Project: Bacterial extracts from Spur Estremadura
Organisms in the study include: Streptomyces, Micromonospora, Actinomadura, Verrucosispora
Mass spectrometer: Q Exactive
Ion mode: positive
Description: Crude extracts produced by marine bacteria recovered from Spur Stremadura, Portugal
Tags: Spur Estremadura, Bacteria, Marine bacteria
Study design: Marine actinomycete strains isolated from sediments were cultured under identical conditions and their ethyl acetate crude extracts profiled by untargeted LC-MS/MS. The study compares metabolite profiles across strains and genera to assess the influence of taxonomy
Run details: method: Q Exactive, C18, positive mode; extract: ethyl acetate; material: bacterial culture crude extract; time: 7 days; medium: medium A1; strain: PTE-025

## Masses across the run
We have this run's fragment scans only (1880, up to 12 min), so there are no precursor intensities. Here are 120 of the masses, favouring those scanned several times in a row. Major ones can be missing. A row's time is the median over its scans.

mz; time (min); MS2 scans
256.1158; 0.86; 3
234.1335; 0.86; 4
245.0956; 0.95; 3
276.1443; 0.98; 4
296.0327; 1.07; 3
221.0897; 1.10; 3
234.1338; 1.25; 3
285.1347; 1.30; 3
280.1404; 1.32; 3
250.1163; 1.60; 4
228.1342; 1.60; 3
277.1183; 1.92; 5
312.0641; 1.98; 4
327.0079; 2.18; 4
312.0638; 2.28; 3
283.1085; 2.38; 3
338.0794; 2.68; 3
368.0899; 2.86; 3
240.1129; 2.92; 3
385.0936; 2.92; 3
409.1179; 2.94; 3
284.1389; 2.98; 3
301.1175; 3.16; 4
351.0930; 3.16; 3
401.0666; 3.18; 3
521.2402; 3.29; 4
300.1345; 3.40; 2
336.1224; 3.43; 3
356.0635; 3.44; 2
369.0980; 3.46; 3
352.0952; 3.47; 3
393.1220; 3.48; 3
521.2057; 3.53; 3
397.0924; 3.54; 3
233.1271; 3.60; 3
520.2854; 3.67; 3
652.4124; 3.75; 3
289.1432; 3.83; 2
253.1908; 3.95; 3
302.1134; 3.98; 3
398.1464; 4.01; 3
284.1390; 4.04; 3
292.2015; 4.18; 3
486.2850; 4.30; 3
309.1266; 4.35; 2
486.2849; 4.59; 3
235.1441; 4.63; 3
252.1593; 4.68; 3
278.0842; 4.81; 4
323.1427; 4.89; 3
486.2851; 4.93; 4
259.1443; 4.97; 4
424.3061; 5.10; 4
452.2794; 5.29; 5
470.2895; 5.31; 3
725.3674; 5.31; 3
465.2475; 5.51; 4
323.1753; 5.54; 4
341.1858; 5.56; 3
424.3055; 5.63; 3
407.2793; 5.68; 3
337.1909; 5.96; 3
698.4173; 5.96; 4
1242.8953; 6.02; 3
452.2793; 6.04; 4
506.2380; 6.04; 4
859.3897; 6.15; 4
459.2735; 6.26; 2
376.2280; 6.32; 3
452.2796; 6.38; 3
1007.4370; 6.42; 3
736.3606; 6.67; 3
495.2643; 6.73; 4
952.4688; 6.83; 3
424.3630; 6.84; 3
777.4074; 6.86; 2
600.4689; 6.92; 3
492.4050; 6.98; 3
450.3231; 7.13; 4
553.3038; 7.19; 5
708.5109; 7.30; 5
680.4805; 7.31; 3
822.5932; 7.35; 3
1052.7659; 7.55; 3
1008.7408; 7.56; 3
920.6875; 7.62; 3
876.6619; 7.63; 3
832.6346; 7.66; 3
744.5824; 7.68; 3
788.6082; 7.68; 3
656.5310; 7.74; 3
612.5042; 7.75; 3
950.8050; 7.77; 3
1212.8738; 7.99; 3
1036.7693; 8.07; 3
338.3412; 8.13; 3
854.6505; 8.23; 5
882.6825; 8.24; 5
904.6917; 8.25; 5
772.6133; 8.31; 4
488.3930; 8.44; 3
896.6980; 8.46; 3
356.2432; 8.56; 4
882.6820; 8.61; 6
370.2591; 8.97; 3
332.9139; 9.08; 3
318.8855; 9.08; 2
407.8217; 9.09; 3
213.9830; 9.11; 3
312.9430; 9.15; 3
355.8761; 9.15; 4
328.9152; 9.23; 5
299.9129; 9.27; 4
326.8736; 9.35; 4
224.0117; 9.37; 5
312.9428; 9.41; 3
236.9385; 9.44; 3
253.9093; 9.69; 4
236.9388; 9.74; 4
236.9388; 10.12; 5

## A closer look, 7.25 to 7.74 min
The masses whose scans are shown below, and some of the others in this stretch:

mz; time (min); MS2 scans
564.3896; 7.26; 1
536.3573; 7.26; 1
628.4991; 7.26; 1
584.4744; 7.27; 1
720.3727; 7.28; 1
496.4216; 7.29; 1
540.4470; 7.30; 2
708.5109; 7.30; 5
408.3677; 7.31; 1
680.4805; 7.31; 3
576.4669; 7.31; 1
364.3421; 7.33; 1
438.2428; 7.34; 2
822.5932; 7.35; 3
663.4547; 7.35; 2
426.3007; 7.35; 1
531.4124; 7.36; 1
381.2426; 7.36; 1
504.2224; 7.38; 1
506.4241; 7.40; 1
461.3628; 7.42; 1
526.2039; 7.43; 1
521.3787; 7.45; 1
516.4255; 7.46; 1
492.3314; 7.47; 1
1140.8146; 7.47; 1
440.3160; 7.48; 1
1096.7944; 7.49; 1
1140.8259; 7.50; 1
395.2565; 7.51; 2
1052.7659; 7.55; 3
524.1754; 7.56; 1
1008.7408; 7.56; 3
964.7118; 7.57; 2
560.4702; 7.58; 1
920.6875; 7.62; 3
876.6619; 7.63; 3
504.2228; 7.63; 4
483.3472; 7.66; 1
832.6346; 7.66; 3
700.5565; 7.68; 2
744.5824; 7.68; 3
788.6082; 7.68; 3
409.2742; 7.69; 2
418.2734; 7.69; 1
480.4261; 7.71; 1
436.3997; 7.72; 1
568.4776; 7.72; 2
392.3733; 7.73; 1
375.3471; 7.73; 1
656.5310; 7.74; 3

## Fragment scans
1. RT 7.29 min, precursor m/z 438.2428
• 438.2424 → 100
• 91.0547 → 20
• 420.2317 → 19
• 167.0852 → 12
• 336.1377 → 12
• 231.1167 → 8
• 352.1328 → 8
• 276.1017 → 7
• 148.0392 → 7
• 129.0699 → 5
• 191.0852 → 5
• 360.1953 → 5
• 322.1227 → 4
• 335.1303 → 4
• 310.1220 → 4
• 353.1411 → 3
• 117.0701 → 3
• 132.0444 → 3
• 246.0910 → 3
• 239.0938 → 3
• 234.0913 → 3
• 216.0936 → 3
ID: C30H32NO2+; most likely C30H31NO2 as [M+H]+. No structure assigned.
Assigned peaks: 438.2424 = C30H32NO2+ (precursor); 420.2317 = C30H30NO+; 360.1953 = C24H26NO2+; 353.1411 = C24H19NO2+•; 352.1328 = C24H18NO2+; 336.1377 = C24H18NO+; 335.1303 = C24H17NO+•; 322.1227 = C23H16NO+; 310.1220 = C22H16NO+; 276.1017 = C18H14NO2+; 246.0910 = C17H12NO+; 239.0938 = C15H13NO2+•; 234.0913 = C16H12NO+; 231.1167 = C18H15+; 216.0936 = C17H12+•; 191.0852 = C15H11+; 167.0852 = C13H11+; 148.0392 = C8H6NO2+; 132.0444 = C8H6NO+; 129.0699 = C10H9+; 117.0701 = C9H9+; 91.0547 = C7H7+

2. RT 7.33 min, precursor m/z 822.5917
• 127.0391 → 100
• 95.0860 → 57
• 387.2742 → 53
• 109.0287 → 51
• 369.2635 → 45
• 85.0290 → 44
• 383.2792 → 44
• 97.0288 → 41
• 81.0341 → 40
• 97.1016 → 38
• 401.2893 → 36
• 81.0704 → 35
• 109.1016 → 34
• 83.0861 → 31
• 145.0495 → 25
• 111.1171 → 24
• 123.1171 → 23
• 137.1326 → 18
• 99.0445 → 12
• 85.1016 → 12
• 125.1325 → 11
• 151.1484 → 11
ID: C43H84NO13+; most likely C43H80O13 as [M+NH4]+. No structure assigned. Class: Saccharolipids.
Assigned peaks: 401.2893 = C22H41O6+; 387.2742 = C21H39O6+; 383.2792 = C22H39O5+; 369.2635 = C21H37O5+; 151.1484 = C11H19+; 145.0495 = C6H9O4+; 137.1326 = C10H17+; 127.0391 = C6H7O3+; 125.1325 = C9H17+; 123.1171 = C9H15+; 111.1171 = C8H15+; 109.1016 = C8H13+; 109.0287 = C6H5O2+; 99.0445 = C5H7O2+; 97.1016 = C7H13+; 97.0288 = C5H5O2+; 95.0860 = C7H11+; 85.1016 = C6H13+; 85.0290 = C4H5O2+; 83.0861 = C6H11+; 81.0704 = C6H9+; 81.0341 = C5H5O+

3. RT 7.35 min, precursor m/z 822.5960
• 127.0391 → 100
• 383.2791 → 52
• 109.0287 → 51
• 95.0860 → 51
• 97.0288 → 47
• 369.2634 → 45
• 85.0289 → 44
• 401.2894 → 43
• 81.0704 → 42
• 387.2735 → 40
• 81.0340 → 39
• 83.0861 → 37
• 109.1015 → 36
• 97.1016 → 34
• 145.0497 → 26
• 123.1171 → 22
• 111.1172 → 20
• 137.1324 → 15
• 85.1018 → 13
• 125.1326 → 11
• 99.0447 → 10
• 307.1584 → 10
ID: C43H84NO13+; most likely C43H80O13 as [M+NH4]+. No structure assigned. Class: Saccharolipids.
Assigned peaks: 401.2894 = C22H41O6+; 387.2735 = C21H39O6+; 383.2791 = C22H39O5+; 369.2634 = C21H37O5+; 145.0497 = C6H9O4+; 137.1324 = C10H17+; 127.0391 = C6H7O3+; 125.1326 = C9H17+; 123.1171 = C9H15+; 111.1172 = C8H15+; 109.1015 = C8H13+; 109.0287 = C6H5O2+; 99.0447 = C5H7O2+; 97.1016 = C7H13+; 97.0288 = C5H5O2+; 95.0860 = C7H11+; 85.1018 = C6H13+; 85.0289 = C4H5O2+; 83.0861 = C6H11+; 81.0704 = C6H9+; 81.0340 = C5H5O+

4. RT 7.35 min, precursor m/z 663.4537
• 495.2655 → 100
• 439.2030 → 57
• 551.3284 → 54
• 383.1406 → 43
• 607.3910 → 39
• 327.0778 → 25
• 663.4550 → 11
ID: C42H63O4P, seen as [M+H]+. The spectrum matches Tris(2,4-di-tert-butylphenyl)phosphate, CC(C)(C)c1ccc(OP(=O)(Oc2ccc(C(C)(C)C)cc2C(C)(C)C)Oc2ccc(C(C)(C)C)cc2C(C)(C)C)c(C(C)(C)C)c1 (MSI level 2). (Organic acids and derivatives > Organic phosphoric acids and derivatives).
Assigned peaks: 663.4550 = C42H64O4P+ (precursor); 607.3910 = C38H56O4P+; 551.3284 = C34H48O4P+; 495.2655 = C30H40O4P+; 439.2030 = C26H32O4P+; 383.1406 = C22H24O4P+

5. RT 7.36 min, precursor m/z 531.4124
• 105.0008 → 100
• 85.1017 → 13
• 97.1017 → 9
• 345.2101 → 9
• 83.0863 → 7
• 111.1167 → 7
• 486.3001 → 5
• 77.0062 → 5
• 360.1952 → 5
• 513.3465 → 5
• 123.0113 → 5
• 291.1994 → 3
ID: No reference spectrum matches. No formula scored well. Small ions: 111.1167 C8H15+, 97.1017 C7H13+, 85.1017 C6H13+, 83.0863 C6H11+.

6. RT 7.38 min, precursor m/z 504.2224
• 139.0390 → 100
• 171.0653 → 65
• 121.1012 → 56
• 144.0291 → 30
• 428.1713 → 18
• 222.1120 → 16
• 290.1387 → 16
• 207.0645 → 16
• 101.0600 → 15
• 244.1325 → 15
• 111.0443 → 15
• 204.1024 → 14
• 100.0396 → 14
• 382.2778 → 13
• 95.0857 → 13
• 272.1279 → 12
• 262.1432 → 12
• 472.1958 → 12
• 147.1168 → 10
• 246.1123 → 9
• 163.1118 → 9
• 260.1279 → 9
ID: C26H34NO9+; most likely C26H33NO9 as [M+H]+. No structure assigned.
Assigned peaks: 472.1958 = C25H30NO8+; 428.1713 = C23H26NO7+; 290.1387 = C16H20NO4+; 272.1279 = C16H18NO3+; 262.1432 = C15H20NO3+; 260.1279 = C15H18NO3+; 246.1123 = C14H16NO3+; 244.1325 = C15H18NO2+; 222.1120 = C12H16NO3+; 207.0645 = C11H11O4+; 204.1024 = C12H14NO2+; 171.0653 = C8H11O4+; 163.1118 = C11H15O+; 147.1168 = C11H15+; 144.0291 = C5H6NO4+; 139.0390 = C7H7O3+; 121.1012 = C9H13+; 111.0443 = C6H7O2+; 101.0600 = C5H9O2+; 100.0396 = C4H6NO2+; 95.0857 = C7H11+
Chance of each structure for C26H33NO9 [M+H]+: Antibiotic BU-2313 B, COC(=O)C1C(C)OC2(C)CC(=O)C3OC12OC(C(C)C=C(C)C=CC(O)=C1C(=O)CNC1=O)C3C, p=0.17; COC(=O)C1C(C)OC2C(C)C(=O)C3OC21OC(C(C)C=C(C)C=CC(O)=C1C(=O)CNC1=O)C3C, p=0.15; COC(=O)C(C)C1OC12CC(=O)C1OC2(C)OC(C(C)C=C(C)C=CC(=O)C2=C(O)NCC2=O)C1C, p=0.05; something else, p=0.63

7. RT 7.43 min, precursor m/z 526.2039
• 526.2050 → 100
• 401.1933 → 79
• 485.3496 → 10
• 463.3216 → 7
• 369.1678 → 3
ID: Best ion formula, uncertain: C26H33NNaO9+. Another ion of the same compound would help confirm this.
Assigned peaks: 526.2050 = C26H33NNaO9+ (precursor); 401.1933 = C21H30NaO6+

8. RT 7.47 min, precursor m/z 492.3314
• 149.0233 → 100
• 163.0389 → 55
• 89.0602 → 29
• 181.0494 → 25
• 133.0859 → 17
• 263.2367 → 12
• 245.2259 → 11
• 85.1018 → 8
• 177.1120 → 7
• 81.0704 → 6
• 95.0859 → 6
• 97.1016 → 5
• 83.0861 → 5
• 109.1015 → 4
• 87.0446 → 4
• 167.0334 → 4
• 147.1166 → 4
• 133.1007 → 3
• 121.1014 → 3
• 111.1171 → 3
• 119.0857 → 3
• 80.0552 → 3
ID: C28H46NO6+; most likely C28H42O6 as [M+NH4]+. No structure assigned.
Assigned peaks: 263.2367 = C18H31O+; 245.2259 = C18H29+; 181.0494 = C9H9O4+; 163.0389 = C9H7O3+; 149.0233 = C8H5O3+; 109.1015 = C8H13+; 97.1016 = C7H13+; 95.0859 = C7H11+; 85.1018 = C6H13+; 83.0861 = C6H11+; 81.0704 = C6H9+

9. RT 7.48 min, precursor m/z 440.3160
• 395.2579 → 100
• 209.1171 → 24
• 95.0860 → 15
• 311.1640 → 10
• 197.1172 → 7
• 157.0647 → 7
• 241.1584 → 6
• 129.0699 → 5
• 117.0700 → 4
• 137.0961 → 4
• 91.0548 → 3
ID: Composition C28H42NO3+; not identified further.
Assigned peaks: 395.2579 = C26H35O3+; 311.1640 = C20H23O3+; 241.1584 = C17H21O+; 209.1171 = C12H17O3+; 197.1172 = C11H17O3+; 157.0647 = C11H9O+; 129.0699 = C10H9+; 117.0700 = C9H9+; 95.0860 = C7H11+

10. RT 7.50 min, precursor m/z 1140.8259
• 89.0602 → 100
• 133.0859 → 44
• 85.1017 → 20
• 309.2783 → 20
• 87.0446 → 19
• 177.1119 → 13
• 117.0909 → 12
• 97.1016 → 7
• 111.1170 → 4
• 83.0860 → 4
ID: Tentatively Polyethylene glycol cetyl ether, CCCCCCCCCCCCCCCCOCCOCCOCCOCCOCCOCCOCCOCCOCCOCCOCCOCCOCCOCCOCCOCCOCCOCCOCCOCCO or a related isomer (C56H114O21, [M+NH4]+).
Assigned peaks: 309.2783 = C20H37O2+; 177.1119 = C8H17O4+; 133.0859 = C6H13O3+; 117.0909 = C6H13O2+; 97.1016 = C7H13+; 89.0602 = C4H9O2+; 87.0446 = C4H7O2+; 85.1017 = C6H13+
Chance of each structure for C56H114O21 [M+NH4]+: Polyethylene glycol cetyl ether, CCCCCCCCCCCCCCCCOCCOCCOCCOCCOCCOCCOCCOCCOCCOCCOCCOCCOCCOCCOCCOCCOCCOCCOCCOCCO, p=0.37; something else, p=0.63

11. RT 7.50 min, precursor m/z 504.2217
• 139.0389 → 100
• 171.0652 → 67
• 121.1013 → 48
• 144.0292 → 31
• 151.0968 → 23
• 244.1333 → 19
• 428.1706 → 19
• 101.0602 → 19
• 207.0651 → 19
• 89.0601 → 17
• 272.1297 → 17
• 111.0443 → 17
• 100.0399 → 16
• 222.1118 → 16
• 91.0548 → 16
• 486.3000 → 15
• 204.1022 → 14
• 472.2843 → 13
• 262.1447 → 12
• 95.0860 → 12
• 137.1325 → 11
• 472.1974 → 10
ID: Best ion formula, uncertain: C26H34NO9+.
Assigned peaks: 472.1974 = C25H30NO8+; 428.1706 = C23H26NO7+; 272.1297 = C16H18NO3+; 262.1447 = C15H20NO3+; 244.1333 = C15H18NO2+; 222.1118 = C12H16NO3+; 207.0651 = C11H11O4+; 204.1022 = C12H14NO2+; 171.0652 = C8H11O4+; 151.0968 = C6H15O4+; 144.0292 = C5H6NO4+; 139.0389 = C7H7O3+; 137.1325 = C10H17+; 121.1013 = C9H13+; 111.0443 = C6H7O2+; 101.0602 = C5H9O2+; 100.0399 = C4H6NO2+; 95.0860 = C7H11+; 91.0548 = C7H7+; 89.0601 = C4H9O2+
Chance of each structure for C26H33NO9 [M+H]+: Antibiotic BU-2313 B, COC(=O)C1C(C)OC2(C)CC(=O)C3OC12OC(C(C)C=C(C)C=CC(O)=C1C(=O)CNC1=O)C3C, p=0.17; COC(=O)C1C(C)OC2C(C)C(=O)C3OC21OC(C(C)C=C(C)C=CC(O)=C1C(=O)CNC1=O)C3C, p=0.15; COC(=O)C(C)C1OC12CC(=O)C1OC2(C)OC(C(C)C=C(C)C=CC(=O)C2=C(O)NCC2=O)C1C, p=0.05; something else, p=0.63

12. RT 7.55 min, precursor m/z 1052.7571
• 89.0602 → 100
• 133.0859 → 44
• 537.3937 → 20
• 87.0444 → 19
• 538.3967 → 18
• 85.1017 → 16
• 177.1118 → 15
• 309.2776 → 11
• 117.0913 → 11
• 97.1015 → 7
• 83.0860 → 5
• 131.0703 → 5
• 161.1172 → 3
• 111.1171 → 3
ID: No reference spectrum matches. No formula scored well. Small ions: 117.0913 C6H13O2+, 97.1015 C7H13+, 89.0602 C4H9O2+, 87.0444 C4H7O2+, 85.1017 C6H13+, 83.0860 C6H11+. Often a marker: 89.0602 (polyethylene glycol unit); isomers are possible.

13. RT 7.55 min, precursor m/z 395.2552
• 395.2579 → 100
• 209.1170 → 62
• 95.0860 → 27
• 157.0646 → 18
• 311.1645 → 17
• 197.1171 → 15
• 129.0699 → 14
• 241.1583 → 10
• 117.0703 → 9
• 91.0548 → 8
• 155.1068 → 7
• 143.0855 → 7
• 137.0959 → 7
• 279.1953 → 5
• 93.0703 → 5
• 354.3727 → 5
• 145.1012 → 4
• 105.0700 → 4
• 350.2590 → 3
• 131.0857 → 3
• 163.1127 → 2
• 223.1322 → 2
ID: Best ion formula, uncertain: C26H35O3+.
Assigned peaks: 395.2579 = C26H35O3+ (precursor); 311.1645 = C20H23O3+; 279.1953 = C17H27O3+; 241.1583 = C17H21O+; 209.1170 = C12H17O3+; 197.1171 = C11H17O3+; 157.0646 = C11H9O+; 155.1068 = C9H15O2+; 145.1012 = C11H13+; 143.0855 = C11H11+; 137.0959 = C9H13O+; 131.0857 = C10H11+; 129.0699 = C10H9+; 117.0703 = C9H9+; 105.0700 = C8H9+; 95.0860 = C7H11+; 93.0703 = C7H9+; 91.0548 = C7H7+

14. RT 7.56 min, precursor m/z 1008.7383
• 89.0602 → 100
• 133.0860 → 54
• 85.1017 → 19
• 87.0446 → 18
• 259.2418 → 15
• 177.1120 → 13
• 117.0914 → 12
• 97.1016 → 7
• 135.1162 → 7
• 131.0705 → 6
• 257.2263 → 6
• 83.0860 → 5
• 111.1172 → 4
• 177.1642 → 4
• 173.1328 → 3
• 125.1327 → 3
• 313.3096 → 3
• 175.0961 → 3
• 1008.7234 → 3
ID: Tentatively CCCCCCCCCCCCCCCCOCCOCCOCCOCCOCCOCCOCCOCCOCCOCCOCCOCCOCCOCCOCCOCCOCCO or a related isomer (C50H102O18, [M+NH4]+).
Assigned peaks: 259.2418 = C19H31+; 257.2263 = C19H29+; 177.1120 = C8H17O4+; 135.1162 = C10H15+; 133.0860 = C6H13O3+; 131.0705 = C6H11O3+; 117.0914 = C6H13O2+; 111.1172 = C8H15+; 97.1016 = C7H13+; 89.0602 = C4H9O2+; 87.0446 = C4H7O2+; 85.1017 = C6H13+; 83.0860 = C6H11+

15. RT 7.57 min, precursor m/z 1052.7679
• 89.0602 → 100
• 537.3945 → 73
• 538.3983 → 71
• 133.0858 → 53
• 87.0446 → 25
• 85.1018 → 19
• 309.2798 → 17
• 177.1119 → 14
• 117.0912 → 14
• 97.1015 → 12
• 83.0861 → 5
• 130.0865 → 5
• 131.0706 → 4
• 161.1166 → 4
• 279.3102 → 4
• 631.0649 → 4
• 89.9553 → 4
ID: Tentatively CCCCCCCCCCCCCCCCOCCOCCOCCOCCOCCOCCOCCOCCOCCOCCOCCOCCOCCOCCOCCOCCOCCOCCO or a related isomer (C52H106O19, [M+NH4]+). Class: Organooxygen compounds. A better scan would help confirm this.
Assigned peaks: 309.2798 = C20H37O2+; 177.1119 = C8H17O4+; 161.1166 = C8H17O3+; 133.0858 = C6H13O3+; 131.0706 = C6H11O3+; 117.0912 = C6H13O2+; 97.1015 = C7H13+; 89.0602 = C4H9O2+; 87.0446 = C4H7O2+; 85.1018 = C6H13+; 83.0861 = C6H11+

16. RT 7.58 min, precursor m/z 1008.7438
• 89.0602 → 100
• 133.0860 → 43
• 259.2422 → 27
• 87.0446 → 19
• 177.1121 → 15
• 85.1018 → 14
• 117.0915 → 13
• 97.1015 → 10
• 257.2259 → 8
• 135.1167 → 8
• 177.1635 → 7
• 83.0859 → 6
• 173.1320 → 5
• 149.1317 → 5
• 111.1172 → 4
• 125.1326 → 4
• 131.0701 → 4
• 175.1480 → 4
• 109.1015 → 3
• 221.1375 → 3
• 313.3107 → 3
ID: Tentatively CCCCCCCCCCCCCCCCOCCOCCOCCOCCOCCOCCOCCOCCOCCOCCOCCOCCOCCOCCOCCOCCOCCO or a related isomer (C50H102O18, [M+NH4]+).
Assigned peaks: 259.2422 = C19H31+; 257.2259 = C19H29+; 177.1635 = C13H21+; 177.1121 = C8H17O4+; 173.1320 = C13H17+; 149.1317 = C11H17+; 135.1167 = C10H15+; 133.0860 = C6H13O3+; 125.1326 = C9H17+; 117.0915 = C6H13O2+; 111.1172 = C8H15+; 97.1015 = C7H13+; 89.0602 = C4H9O2+; 87.0446 = C4H7O2+; 85.1018 = C6H13+; 83.0859 = C6H11+

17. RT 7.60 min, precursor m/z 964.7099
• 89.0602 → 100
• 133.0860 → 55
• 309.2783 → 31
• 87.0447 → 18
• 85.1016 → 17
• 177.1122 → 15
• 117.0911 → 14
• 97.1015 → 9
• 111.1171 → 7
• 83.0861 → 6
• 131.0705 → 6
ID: C48H102NO17+; most likely C48H98O17 as [M+NH4]+. No structure assigned.
Assigned peaks: 309.2783 = C20H37O2+; 177.1122 = C8H17O4+; 133.0860 = C6H13O3+; 131.0705 = C6H11O3+; 117.0911 = C6H13O2+; 111.1171 = C8H15+; 97.1015 = C7H13+; 89.0602 = C4H9O2+; 87.0447 = C4H7O2+; 85.1016 = C6H13+; 83.0861 = C6H11+

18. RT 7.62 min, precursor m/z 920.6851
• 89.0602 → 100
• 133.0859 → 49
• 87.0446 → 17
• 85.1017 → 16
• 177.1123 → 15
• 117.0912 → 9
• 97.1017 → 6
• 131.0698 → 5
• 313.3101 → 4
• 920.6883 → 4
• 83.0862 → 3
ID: Tentatively CCCCCCCCCCCCCCCCOCCOCCOCCOCCOCCOCCOCCOCCOCCOCCOCCOCCOCCOCCOCCO or a related isomer (C46H94O16, [M+NH4]+). Class: Organooxygen compounds.
Assigned peaks: 920.6883 = C46H98NO16+ (precursor); 313.3101 = C20H41O2+; 177.1123 = C8H17O4+; 133.0859 = C6H13O3+; 131.0698 = C6H11O3+; 117.0912 = C6H13O2+; 97.1017 = C7H13+; 89.0602 = C4H9O2+; 87.0446 = C4H7O2+; 85.1017 = C6H13+
Chance of each structure for C46H94O16 [M+NH4]+: CCCCCCCCCCCCCCCCOCCOCCOCCOCCOCCOCCOCCOCCOCCOCCOCCOCCOCCOCCOCCO, p=0.37; something else, p=0.63

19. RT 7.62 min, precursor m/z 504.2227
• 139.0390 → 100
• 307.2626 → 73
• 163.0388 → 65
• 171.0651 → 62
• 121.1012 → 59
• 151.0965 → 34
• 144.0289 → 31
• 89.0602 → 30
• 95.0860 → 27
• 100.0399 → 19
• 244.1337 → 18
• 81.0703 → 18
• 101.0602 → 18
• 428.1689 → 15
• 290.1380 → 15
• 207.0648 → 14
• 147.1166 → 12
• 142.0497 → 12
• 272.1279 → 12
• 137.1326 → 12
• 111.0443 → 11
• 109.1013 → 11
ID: Best ion formula, uncertain: C26H34NO9+.
Assigned peaks: 428.1689 = C23H26NO7+; 290.1380 = C16H20NO4+; 272.1279 = C16H18NO3+; 244.1337 = C15H18NO2+; 207.0648 = C11H11O4+; 171.0651 = C8H11O4+; 163.0388 = C9H7O3+; 151.0965 = C6H15O4+; 147.1166 = C11H15+; 144.0289 = C5H6NO4+; 142.0497 = C6H8NO3+; 139.0390 = C7H7O3+; 137.1326 = C10H17+; 121.1012 = C9H13+; 111.0443 = C6H7O2+; 109.1013 = C8H13+; 101.0602 = C5H9O2+; 100.0399 = C4H6NO2+; 95.0860 = C7H11+; 89.0602 = C4H9O2+; 81.0703 = C6H9+
Chance of each structure for C26H33NO9 [M+H]+: Antibiotic BU-2313 B, COC(=O)C1C(C)OC2(C)CC(=O)C3OC12OC(C(C)C=C(C)C=CC(O)=C1C(=O)CNC1=O)C3C, p=0.16; COC(=O)C1C(C)OC2C(C)C(=O)C3OC21OC(C(C)C=C(C)C=CC(O)=C1C(=O)CNC1=O)C3C, p=0.15; COC(=O)C(C)C1OC12CC(=O)C1OC2(C)OC(C(C)C=C(C)C=CC(=O)C2=C(O)NCC2=O)C1C, p=0.05; something else, p=0.64

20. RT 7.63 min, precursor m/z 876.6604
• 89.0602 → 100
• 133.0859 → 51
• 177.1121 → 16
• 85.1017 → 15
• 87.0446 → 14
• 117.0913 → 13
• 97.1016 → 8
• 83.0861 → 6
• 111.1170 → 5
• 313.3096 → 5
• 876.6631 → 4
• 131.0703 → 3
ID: C44H94NO15+; most likely C44H90O15 as [M+NH4]+. No structure assigned. Class: Organooxygen compounds.
Assigned peaks: 876.6631 = C44H94NO15+ (precursor); 313.3096 = C20H41O2+; 177.1121 = C8H17O4+; 133.0859 = C6H13O3+; 117.0913 = C6H13O2+; 111.1170 = C8H15+; 97.1016 = C7H13+; 89.0602 = C4H9O2+; 87.0446 = C4H7O2+; 85.1017 = C6H13+; 83.0861 = C6H11+
Chance of each structure for C44H90O15 [M+NH4]+: CCCCCCCCCCCCCCCCOCCOCCOCCOCCOCCOCCOCCOCCOCCOCCOCCOCCOCCOCCO, p=0.43; something else, p=0.57

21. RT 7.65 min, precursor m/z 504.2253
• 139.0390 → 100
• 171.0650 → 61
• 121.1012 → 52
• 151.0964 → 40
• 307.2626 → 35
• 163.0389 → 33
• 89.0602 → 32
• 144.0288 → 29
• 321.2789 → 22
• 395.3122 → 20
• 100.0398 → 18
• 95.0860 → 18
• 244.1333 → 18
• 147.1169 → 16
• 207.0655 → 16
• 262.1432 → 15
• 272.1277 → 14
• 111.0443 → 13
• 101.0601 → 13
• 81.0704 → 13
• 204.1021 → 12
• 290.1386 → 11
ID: Best ion formula, uncertain: C26H34NO9+.
Assigned peaks: 290.1386 = C16H20NO4+; 272.1277 = C16H18NO3+; 262.1432 = C15H20NO3+; 244.1333 = C15H18NO2+; 207.0655 = C11H11O4+; 204.1021 = C12H14NO2+; 171.0650 = C8H11O4+; 163.0389 = C9H7O3+; 151.0964 = C6H15O4+; 147.1169 = C11H15+; 144.0288 = C5H6NO4+; 139.0390 = C7H7O3+; 121.1012 = C9H13+; 111.0443 = C6H7O2+; 101.0601 = C5H9O2+; 100.0398 = C4H6NO2+; 95.0860 = C7H11+; 89.0602 = C4H9O2+; 81.0704 = C6H9+
Chance of each structure for C26H33NO9 [M+H]+: Antibiotic BU-2313 B, COC(=O)C1C(C)OC2(C)CC(=O)C3OC12OC(C(C)C=C(C)C=CC(O)=C1C(=O)CNC1=O)C3C, p=0.16; COC(=O)C1C(C)OC2C(C)C(=O)C3OC21OC(C(C)C=C(C)C=CC(O)=C1C(=O)CNC1=O)C3C, p=0.15; COC(=O)C(C)C1OC12CC(=O)C1OC2(C)OC(C(C)C=C(C)C=CC(=O)C2=C(O)NCC2=O)C1C, p=0.05; something else, p=0.64

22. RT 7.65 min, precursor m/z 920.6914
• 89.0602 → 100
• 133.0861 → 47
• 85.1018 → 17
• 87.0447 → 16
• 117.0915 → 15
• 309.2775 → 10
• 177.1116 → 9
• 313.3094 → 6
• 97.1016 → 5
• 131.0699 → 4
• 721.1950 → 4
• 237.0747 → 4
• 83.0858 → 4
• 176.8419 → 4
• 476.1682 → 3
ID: Tentatively CCCCCCCCCCCCCCCCOCCOCCOCCOCCOCCOCCOCCOCCOCCOCCOCCOCCOCCOCCOCCO or a related isomer (C46H94O16, [M+NH4]+). Class: Organooxygen compounds.
Assigned peaks: 313.3094 = C20H41O2+; 309.2775 = C20H37O2+; 177.1116 = C8H17O4+; 133.0861 = C6H13O3+; 117.0915 = C6H13O2+; 97.1016 = C7H13+; 89.0602 = C4H9O2+; 87.0447 = C4H7O2+; 85.1018 = C6H13+
Chance of each structure for C46H94O16 [M+NH4]+: CCCCCCCCCCCCCCCCOCCOCCOCCOCCOCCOCCOCCOCCOCCOCCOCCOCCOCCOCCOCCO, p=0.37; something else, p=0.63

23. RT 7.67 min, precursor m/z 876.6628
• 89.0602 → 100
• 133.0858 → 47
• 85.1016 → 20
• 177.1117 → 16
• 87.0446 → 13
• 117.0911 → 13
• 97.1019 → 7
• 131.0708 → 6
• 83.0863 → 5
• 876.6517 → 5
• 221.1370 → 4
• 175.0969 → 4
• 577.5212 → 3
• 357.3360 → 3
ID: C44H94NO15+; most likely C44H90O15 as [M+NH4]+. No structure assigned. Class: Organooxygen compounds.
Assigned peaks: 177.1117 = C8H17O4+; 133.0858 = C6H13O3+; 131.0708 = C6H11O3+; 117.0911 = C6H13O2+; 97.1019 = C7H13+; 89.0602 = C4H9O2+; 87.0446 = C4H7O2+; 85.1016 = C6H13+; 83.0863 = C6H11+
Chance of each structure for C44H90O15 [M+NH4]+: CCCCCCCCCCCCCCCCOCCOCCOCCOCCOCCOCCOCCOCCOCCOCCOCCOCCOCCOCCO, p=0.43; something else, p=0.57

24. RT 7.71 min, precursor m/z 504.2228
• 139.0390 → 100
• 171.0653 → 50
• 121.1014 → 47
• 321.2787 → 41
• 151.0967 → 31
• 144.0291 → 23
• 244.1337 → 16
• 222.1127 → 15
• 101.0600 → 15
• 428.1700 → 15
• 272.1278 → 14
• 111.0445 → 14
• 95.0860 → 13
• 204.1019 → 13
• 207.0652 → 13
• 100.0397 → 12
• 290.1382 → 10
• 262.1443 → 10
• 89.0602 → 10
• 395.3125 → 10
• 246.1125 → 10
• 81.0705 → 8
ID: Best ion formula, uncertain: C26H34NO9+.
Assigned peaks: 428.1700 = C23H26NO7+; 290.1382 = C16H20NO4+; 272.1278 = C16H18NO3+; 262.1443 = C15H20NO3+; 246.1125 = C14H16NO3+; 244.1337 = C15H18NO2+; 222.1127 = C12H16NO3+; 207.0652 = C11H11O4+; 204.1019 = C12H14NO2+; 171.0653 = C8H11O4+; 151.0967 = C6H15O4+; 144.0291 = C5H6NO4+; 139.0390 = C7H7O3+; 121.1014 = C9H13+; 111.0445 = C6H7O2+; 101.0600 = C5H9O2+; 100.0397 = C4H6NO2+; 95.0860 = C7H11+; 89.0602 = C4H9O2+; 81.0705 = C6H9+
Chance of each structure for C26H33NO9 [M+H]+: Antibiotic BU-2313 B, COC(=O)C1C(C)OC2(C)CC(=O)C3OC12OC(C(C)C=C(C)C=CC(O)=C1C(=O)CNC1=O)C3C, p=0.17; COC(=O)C1C(C)OC2C(C)C(=O)C3OC21OC(C(C)C=C(C)C=CC(O)=C1C(=O)CNC1=O)C3C, p=0.15; COC(=O)C(C)C1OC12CC(=O)C1OC2(C)OC(C(C)C=C(C)C=CC(=O)C2=C(O)NCC2=O)C1C, p=0.05; something else, p=0.63

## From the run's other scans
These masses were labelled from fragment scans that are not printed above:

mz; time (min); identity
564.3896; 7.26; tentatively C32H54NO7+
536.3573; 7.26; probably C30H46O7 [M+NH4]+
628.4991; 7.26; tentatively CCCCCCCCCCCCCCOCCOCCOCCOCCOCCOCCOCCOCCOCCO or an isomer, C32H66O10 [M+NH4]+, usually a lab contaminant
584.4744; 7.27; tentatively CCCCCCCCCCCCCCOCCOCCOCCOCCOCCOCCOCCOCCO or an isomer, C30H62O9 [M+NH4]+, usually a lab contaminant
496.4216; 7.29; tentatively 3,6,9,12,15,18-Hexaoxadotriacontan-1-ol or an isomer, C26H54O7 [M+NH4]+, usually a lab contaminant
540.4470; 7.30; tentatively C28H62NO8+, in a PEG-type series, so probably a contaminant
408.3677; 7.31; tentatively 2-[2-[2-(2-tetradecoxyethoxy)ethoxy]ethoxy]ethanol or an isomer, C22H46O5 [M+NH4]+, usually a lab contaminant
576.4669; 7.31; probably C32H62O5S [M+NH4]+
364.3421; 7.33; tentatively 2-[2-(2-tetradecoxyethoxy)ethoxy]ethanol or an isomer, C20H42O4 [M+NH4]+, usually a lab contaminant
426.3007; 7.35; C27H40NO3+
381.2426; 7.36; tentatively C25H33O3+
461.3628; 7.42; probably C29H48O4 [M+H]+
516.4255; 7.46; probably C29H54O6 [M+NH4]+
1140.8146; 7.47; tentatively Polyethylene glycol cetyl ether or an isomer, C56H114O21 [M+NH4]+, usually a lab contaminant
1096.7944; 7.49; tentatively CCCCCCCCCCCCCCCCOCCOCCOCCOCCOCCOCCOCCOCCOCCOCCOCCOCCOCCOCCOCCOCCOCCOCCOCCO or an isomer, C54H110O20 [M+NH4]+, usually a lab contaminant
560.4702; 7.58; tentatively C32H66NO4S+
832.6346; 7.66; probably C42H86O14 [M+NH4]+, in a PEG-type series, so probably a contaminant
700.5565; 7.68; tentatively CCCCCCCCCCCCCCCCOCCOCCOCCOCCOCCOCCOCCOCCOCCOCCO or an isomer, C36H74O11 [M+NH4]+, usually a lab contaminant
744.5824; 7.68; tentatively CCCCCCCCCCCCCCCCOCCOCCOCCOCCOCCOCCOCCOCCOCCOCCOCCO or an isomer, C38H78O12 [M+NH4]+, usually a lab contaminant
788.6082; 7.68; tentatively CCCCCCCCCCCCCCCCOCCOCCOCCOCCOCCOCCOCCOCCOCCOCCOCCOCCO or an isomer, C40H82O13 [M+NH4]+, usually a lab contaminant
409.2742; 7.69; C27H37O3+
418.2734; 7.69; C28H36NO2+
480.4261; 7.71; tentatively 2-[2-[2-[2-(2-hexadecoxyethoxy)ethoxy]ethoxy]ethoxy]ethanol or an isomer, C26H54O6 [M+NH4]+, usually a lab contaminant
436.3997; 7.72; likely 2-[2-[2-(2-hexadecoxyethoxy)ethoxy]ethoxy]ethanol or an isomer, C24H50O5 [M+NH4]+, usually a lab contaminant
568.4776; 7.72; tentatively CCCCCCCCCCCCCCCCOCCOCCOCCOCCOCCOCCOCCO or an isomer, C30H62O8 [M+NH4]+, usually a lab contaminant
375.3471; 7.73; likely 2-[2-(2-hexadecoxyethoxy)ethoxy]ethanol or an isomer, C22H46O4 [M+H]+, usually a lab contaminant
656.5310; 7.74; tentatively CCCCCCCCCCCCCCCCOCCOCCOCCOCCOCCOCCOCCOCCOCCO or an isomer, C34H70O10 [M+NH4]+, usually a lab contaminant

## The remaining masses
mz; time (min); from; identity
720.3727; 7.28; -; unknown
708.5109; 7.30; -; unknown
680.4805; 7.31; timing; probably [M+NH4]+ of the molecule that gives 663.4547 (putatively Tris(2,4-di-tert-butylphenyl)phosphate), usually a lab contaminant
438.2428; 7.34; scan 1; probably C30H31NO2 [M+H]+
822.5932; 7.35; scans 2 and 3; probably C43H80O13 [M+NH4]+
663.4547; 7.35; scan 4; putatively Tris(2,4-di-tert-butylphenyl)phosphate, C42H63O4P [M+H]+, usually a lab contaminant
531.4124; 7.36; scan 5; unknown
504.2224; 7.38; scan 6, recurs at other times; probably C26H33NO9 [M+H]+ (perhaps background, or a peak's tail)
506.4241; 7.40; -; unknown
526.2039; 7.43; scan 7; tentatively C26H33NNaO9+
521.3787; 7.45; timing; probably [M+Na]+ of the molecule that gives 516.4255 (C29H54O6)
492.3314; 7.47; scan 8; probably C28H42O6 [M+NH4]+
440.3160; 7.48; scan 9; C28H42NO3+
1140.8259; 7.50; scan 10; tentatively Polyethylene glycol cetyl ether or an isomer, C56H114O21 [M+NH4]+, usually a lab contaminant
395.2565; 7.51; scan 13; tentatively C26H35O3+
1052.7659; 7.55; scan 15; tentatively CCCCCCCCCCCCCCCCOCCOCCOCCOCCOCCOCCOCCOCCOCCOCCOCCOCCOCCOCCOCCOCCOCCOCCO or an isomer, C52H106O19 [M+NH4]+, usually a lab contaminant
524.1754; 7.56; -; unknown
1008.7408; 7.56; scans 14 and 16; tentatively CCCCCCCCCCCCCCCCOCCOCCOCCOCCOCCOCCOCCOCCOCCOCCOCCOCCOCCOCCOCCOCCOCCO or an isomer, C50H102O18 [M+NH4]+, usually a lab contaminant
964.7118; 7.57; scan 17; probably C48H98O17 [M+NH4]+, in a PEG-type series, so probably a contaminant
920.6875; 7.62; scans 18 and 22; tentatively CCCCCCCCCCCCCCCCOCCOCCOCCOCCOCCOCCOCCOCCOCCOCCOCCOCCOCCOCCOCCO or an isomer, C46H94O16 [M+NH4]+, usually a lab contaminant
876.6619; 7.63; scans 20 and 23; probably C44H90O15 [M+NH4]+, in a PEG-type series, so probably a contaminant
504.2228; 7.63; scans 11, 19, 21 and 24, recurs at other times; tentatively C26H34NO9+ (perhaps background, or a peak's tail)
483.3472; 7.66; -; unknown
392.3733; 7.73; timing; probably [M+NH4]+ of the molecule that gives 375.3471 (likely 2-[2-(2-hexadecoxyethoxy)ethoxy]ethanol or an isomer), usually a lab contaminant

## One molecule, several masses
- At 7.35 min, 2 masses probably come from one molecule, putatively Tris(2,4-di-tert-butylphenyl)phosphate (C42H63O4P), usually a lab contaminant: 663.4547 [M+H]+ and 680.4805 [M+NH4]+.
- At 7.46 min, 2 masses probably come from one molecule, C29H54O6: 516.4255 [M+NH4]+ and 521.3787 [M+Na]+.
- At 7.73 min, 2 masses probably come from one molecule, likely 2-[2-(2-hexadecoxyethoxy)ethoxy]ethanol or an isomer (C22H46O4), usually a lab contaminant: 375.3471 [M+H]+ and 392.3733 [M+NH4]+.